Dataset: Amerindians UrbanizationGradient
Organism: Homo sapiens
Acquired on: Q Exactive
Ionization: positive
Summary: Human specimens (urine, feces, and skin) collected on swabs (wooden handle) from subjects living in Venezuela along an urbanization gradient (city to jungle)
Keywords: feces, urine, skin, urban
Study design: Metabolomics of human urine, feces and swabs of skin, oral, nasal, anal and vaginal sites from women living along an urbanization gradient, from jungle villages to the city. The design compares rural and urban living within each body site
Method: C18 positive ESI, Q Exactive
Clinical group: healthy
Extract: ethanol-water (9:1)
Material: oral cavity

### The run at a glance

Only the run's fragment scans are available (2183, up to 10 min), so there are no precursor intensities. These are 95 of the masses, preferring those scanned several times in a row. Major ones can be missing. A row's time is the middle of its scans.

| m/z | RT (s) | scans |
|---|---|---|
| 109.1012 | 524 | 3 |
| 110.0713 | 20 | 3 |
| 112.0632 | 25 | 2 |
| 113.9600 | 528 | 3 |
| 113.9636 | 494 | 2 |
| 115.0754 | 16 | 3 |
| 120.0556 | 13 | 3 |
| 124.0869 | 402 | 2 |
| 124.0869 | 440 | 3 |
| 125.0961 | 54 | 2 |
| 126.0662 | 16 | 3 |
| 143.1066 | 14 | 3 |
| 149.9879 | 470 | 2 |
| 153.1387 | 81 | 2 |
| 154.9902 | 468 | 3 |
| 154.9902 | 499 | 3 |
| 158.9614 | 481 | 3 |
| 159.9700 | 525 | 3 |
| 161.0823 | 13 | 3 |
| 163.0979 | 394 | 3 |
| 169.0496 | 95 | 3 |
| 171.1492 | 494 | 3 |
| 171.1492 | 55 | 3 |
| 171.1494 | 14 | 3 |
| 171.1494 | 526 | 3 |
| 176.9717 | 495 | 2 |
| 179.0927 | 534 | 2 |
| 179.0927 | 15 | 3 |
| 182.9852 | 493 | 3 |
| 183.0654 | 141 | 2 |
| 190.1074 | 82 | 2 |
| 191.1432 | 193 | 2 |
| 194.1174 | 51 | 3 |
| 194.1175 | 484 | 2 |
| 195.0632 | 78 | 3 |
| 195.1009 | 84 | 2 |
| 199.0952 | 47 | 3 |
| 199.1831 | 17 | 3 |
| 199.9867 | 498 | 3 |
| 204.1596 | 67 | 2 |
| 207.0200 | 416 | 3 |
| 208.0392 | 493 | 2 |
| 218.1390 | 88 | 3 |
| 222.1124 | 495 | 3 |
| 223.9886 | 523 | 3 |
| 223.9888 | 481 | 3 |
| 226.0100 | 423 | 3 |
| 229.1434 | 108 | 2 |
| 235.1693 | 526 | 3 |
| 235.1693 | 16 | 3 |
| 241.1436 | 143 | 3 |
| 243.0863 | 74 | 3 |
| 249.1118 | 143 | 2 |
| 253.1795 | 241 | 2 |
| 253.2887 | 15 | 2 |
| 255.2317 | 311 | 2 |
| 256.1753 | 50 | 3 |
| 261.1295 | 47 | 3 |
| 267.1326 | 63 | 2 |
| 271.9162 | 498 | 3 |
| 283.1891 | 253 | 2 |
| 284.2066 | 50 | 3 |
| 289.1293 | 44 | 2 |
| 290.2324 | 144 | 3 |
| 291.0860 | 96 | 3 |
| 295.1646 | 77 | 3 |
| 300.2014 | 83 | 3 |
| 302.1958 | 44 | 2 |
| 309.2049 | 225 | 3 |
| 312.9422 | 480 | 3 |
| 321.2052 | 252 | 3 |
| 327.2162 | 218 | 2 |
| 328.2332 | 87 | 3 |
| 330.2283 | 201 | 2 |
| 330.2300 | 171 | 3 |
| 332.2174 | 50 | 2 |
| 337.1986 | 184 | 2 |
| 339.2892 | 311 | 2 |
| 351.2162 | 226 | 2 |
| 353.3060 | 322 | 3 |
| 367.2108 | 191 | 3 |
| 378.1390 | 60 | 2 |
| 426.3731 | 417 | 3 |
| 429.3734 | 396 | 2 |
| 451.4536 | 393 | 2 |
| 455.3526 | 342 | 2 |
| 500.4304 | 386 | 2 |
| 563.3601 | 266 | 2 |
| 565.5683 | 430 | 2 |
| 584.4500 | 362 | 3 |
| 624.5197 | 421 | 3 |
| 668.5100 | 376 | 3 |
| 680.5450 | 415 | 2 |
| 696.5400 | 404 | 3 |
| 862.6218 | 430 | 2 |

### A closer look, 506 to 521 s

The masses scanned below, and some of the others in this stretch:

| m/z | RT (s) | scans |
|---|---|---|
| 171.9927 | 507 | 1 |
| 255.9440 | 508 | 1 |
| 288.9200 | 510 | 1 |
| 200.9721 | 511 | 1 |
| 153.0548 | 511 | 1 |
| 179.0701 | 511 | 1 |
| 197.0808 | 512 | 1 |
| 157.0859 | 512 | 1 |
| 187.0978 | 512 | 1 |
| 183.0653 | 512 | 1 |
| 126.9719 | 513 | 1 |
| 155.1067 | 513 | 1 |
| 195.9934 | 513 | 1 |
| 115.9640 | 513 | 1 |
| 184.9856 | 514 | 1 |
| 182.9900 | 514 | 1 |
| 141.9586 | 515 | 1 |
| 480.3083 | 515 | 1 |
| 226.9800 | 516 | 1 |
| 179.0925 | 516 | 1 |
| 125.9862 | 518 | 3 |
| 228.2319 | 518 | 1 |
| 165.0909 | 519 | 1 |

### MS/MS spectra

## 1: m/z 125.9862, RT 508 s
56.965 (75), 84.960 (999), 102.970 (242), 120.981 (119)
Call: Probably not a sample metabolite as such: calcium adduct ion, CaC3H4NO2+.

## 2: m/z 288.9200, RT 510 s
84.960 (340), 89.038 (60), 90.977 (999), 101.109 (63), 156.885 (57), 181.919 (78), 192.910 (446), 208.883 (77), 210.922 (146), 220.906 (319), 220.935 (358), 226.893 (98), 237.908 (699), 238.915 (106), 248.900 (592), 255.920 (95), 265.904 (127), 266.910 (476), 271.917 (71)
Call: Reads as inorganic or metal-containing ion.

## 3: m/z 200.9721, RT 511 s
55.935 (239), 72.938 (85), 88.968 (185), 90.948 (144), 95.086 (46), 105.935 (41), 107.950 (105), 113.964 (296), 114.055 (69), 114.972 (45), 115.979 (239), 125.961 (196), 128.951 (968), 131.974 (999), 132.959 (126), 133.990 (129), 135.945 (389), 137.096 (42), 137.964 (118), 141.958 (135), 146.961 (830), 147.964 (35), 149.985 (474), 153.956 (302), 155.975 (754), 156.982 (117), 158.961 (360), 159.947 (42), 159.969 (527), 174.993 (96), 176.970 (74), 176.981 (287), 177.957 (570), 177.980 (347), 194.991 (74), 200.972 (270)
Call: Probably not a sample metabolite as such: iron adduct ion, FeC5H7NO4+. A better scan would help confirm this.

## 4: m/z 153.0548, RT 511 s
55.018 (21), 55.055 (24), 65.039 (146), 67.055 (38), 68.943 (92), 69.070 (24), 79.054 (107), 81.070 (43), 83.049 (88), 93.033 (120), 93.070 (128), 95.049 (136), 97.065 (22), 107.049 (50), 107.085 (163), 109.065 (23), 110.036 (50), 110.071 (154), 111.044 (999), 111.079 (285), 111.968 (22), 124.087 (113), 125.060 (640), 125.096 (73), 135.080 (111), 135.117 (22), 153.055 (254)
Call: Composition C8H9O3+; not identified further.
Fragment ions: 153.055 precursor; 125.060 C7H9O2+; 111.044 C6H7O2+; 107.049 C7H7O+; 95.049 C6H7O+; 93.033 C6H5O+; 83.049 C5H7O+; 81.070 C6H9+; 79.054 C6H7+; 65.039 C5H5+

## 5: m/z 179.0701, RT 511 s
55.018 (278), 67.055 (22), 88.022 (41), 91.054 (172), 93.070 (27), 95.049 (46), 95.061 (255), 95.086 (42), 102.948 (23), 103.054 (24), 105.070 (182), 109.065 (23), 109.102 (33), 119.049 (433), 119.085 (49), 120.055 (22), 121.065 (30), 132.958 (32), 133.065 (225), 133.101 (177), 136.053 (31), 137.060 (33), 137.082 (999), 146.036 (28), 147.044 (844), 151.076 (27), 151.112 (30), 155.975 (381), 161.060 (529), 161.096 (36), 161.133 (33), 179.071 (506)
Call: Composition C10H11O3+; not identified further.
Fragment ions: 179.071 precursor; 161.060 C10H9O2+; 147.044 C9H7O2+; 133.065 C9H9O+; 119.049 C8H7O+; 105.070 C8H9+; 95.086 C7H11+; 95.049 C6H7O+; 91.054 C7H7+; 55.018 C3H3O+

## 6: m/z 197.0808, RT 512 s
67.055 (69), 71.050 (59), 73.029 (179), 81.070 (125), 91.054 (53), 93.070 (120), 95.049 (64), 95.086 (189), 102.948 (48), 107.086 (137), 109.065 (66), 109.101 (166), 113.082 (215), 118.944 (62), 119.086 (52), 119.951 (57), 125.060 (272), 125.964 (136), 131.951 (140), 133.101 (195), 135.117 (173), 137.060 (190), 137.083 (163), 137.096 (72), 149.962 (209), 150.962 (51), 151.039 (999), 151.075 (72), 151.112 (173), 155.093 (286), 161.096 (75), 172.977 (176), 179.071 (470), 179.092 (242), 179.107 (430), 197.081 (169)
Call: Likely formula C10H12O4 ([M+H]+, ion C10H13O4+).
Fragment ions: 197.081 precursor; 179.071 C10H11O3+; 151.075 C9H11O2+; 151.039 C8H7O3+; 137.060 C8H9O2+; 125.060 C7H9O2+; 119.086 C9H11+; 109.101 C8H13+; 109.065 C7H9O+; 107.086 C8H11+; 95.086 C7H11+; 95.049 C6H7O+; 93.070 C7H9+; 91.054 C7H7+; 81.070 C6H9+; 73.029 C3H5O2+; 71.050 C4H7O+; 67.055 C5H7+

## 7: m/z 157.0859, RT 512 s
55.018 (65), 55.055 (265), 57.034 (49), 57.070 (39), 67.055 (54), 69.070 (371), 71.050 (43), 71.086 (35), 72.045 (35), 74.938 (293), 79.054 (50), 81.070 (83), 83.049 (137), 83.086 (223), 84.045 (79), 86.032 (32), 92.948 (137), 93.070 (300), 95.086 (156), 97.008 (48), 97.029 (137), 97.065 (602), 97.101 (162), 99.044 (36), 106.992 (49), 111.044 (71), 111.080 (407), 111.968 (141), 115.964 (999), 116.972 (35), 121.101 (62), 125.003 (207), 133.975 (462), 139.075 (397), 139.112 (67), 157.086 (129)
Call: Likely formula C8H12O3 ([M+H]+, ion C8H13O3+). A better scan would help confirm this.
Fragment ions: 157.086 precursor; 139.075 C8H11O2+; 111.080 C7H11O+; 111.044 C6H7O2+; 97.065 C6H9O+; 97.029 C5H5O2+; 95.086 C7H11+; 93.070 C7H9+; 83.086 C6H11+; 83.049 C5H7O+; 81.070 C6H9+; 79.054 C6H7+; 71.050 C4H7O+; 69.070 C5H9+; 67.055 C5H7+; 57.034 C3H5O+; 55.055 C4H7+; 55.018 C3H3O+

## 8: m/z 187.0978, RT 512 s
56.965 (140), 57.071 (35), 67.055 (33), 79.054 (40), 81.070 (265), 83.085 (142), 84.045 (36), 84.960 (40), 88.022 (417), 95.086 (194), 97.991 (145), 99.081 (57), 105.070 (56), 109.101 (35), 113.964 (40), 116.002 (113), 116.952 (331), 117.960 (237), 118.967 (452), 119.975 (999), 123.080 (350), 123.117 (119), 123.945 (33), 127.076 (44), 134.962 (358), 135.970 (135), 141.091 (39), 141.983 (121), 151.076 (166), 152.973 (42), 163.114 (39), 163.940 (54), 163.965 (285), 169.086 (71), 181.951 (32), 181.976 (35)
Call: Likely formula C9H14O4 ([M+H]+, ion C9H15O4+). Some main peaks are unassigned, so the spectrum may be mixed.

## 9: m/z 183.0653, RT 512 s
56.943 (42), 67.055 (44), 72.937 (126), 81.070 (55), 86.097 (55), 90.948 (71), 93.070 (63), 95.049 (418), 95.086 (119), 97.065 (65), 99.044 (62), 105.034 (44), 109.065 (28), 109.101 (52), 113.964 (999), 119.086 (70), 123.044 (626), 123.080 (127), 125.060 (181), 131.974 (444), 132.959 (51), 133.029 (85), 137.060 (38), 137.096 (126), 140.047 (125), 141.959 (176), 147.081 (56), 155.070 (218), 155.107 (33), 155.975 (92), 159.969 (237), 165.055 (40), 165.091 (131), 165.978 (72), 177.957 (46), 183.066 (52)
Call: Likely formula C9H10O4 ([M+H]+, ion C9H11O4+). Some main peaks are unassigned, so the spectrum may be mixed.

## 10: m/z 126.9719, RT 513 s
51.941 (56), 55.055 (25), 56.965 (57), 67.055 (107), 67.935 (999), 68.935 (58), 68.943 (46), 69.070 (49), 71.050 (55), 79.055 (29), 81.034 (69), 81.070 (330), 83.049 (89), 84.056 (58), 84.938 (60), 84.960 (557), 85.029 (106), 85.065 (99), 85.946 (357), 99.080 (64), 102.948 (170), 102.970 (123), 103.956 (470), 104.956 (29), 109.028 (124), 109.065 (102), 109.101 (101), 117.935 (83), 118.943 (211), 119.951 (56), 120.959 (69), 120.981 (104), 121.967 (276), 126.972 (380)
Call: Probably not a sample metabolite as such: chromium adduct ion, CrC2H5NO2+.

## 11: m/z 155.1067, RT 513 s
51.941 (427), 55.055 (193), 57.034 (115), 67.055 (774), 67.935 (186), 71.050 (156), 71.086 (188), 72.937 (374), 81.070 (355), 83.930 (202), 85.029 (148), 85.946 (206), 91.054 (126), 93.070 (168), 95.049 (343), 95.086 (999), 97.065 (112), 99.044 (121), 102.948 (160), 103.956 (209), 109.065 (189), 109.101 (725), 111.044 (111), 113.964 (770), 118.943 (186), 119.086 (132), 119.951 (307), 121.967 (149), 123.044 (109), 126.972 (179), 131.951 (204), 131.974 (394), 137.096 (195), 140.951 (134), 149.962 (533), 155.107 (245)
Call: Likely formula C9H14O2 ([M+H]+, ion C9H15O2+). A better scan would help confirm this.
Fragment ions: 155.107 precursor; 137.096 C9H13O+; 119.086 C9H11+; 111.044 C6H7O2+; 109.101 C8H13+; 109.065 C7H9O+; 99.044 C5H7O2+; 97.065 C6H9O+; 95.086 C7H11+; 95.049 C6H7O+; 93.070 C7H9+; 91.054 C7H7+; 85.029 C4H5O2+; 81.070 C6H9+; 71.086 C5H11+; 71.050 C4H7O+; 67.055 C5H7+; 57.034 C3H5O+; 55.055 C4H7+

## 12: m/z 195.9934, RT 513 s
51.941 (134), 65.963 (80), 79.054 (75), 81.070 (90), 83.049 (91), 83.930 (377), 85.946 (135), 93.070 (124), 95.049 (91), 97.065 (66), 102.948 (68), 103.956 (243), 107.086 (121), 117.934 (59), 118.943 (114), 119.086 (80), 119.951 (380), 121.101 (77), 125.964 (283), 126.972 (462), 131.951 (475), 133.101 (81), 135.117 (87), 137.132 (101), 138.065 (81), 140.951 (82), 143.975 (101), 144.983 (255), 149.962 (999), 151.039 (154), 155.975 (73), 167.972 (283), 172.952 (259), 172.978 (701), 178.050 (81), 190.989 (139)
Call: Reads as inorganic or metal-containing ion.

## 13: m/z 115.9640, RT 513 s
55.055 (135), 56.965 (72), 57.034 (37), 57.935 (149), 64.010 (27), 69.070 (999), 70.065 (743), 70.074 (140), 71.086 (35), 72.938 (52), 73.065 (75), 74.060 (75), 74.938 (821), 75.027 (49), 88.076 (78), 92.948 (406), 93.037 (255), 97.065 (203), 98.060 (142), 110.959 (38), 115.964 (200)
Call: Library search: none. Formula: undetermined.

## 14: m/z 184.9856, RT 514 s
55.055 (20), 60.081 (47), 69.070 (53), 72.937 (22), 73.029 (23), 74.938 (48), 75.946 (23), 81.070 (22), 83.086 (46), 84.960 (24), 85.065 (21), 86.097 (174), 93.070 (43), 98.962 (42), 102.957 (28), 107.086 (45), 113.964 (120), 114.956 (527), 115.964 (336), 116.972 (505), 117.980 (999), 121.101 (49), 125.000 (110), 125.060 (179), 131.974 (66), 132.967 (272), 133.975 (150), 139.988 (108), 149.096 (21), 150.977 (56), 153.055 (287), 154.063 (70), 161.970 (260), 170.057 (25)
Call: Reads as inorganic or metal-containing ion.

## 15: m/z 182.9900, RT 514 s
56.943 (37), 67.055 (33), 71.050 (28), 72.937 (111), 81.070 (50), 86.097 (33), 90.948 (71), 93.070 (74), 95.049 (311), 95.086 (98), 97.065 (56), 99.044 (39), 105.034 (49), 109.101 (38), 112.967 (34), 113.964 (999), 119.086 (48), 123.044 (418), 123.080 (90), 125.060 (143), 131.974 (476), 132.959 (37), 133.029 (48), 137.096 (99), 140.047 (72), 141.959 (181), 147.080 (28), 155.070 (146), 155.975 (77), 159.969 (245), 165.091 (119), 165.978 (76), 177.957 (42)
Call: Reads as inorganic or metal-containing ion. A better scan would help confirm this.

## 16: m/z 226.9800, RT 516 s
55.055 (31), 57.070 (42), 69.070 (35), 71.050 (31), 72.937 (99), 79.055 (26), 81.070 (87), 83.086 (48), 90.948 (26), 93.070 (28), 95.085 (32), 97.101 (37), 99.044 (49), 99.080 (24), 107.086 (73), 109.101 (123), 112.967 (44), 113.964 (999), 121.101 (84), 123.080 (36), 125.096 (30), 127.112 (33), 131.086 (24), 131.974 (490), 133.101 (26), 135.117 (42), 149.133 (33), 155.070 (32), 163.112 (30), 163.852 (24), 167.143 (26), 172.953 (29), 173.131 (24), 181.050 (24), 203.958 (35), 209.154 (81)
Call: Probably not a sample metabolite as such: iron adduct ion, FeC8H10NOCl+.

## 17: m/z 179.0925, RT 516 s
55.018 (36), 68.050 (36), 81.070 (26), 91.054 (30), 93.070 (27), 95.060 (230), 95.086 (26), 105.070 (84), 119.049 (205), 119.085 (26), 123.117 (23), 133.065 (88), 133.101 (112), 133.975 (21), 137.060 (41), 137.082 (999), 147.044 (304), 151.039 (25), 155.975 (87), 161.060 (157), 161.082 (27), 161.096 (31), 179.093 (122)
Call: Likely formula C8H10N4O ([M+H]+, ion C8H11N4O+). A better scan would help confirm this.
Fragment ions: 179.093 precursor; 137.082 C6H9N4+; 95.060 C5H7N2+

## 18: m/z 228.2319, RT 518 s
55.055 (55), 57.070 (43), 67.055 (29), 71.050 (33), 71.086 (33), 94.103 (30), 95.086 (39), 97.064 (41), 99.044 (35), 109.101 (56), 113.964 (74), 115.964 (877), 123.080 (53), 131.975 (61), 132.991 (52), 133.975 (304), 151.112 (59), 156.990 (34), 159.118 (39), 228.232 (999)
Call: Best ion formula, uncertain: C14H30NO+. A better scan would help confirm this. Some main peaks are unassigned, so the spectrum may be mixed.

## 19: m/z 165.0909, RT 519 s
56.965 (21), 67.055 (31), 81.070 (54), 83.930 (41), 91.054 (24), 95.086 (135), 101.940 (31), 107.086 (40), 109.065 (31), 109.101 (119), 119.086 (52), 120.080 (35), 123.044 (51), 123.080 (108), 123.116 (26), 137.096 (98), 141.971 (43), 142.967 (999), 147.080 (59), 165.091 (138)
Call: Composition C10H13O2+; not identified further. Some main peaks are unassigned, so the spectrum may be mixed.

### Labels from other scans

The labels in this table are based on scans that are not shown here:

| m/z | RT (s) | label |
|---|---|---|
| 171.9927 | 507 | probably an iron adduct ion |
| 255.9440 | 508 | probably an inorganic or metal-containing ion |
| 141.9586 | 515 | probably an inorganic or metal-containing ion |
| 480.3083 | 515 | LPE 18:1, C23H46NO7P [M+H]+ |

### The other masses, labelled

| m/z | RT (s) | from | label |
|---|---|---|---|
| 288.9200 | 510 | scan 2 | probably an inorganic or metal-containing ion |
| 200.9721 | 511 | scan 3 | probably an iron adduct ion |
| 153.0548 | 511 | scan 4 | C8H9O3+ |
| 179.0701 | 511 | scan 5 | C10H11O3+ |
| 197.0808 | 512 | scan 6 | probably C10H12O4 [M+H]+ |
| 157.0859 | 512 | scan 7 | probably C8H12O3 [M+H]+ |
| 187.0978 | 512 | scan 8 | probably C9H14O4 [M+H]+ (the spectrum may be mixed) |
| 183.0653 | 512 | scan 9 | probably C9H10O4 [M+H]+ (the spectrum may be mixed) |
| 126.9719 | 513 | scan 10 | probably a chromium adduct ion |
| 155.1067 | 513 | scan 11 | probably C9H14O2 [M+H]+ |
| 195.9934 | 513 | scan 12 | probably an inorganic or metal-containing ion |
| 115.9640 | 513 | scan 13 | unknown |
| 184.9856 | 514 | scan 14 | probably an inorganic or metal-containing ion |
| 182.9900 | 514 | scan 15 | probably an inorganic or metal-containing ion |
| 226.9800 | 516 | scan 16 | probably an iron adduct ion |
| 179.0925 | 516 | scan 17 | probably C8H10N4O [M+H]+ |
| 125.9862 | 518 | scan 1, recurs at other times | probably a calcium adduct ion (perhaps background, or a peak's tail) |
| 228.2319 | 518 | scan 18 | tentatively C14H30NO+ (the spectrum may be mixed) |
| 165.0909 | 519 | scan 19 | probably C10H13O2+ (the spectrum may be mixed) |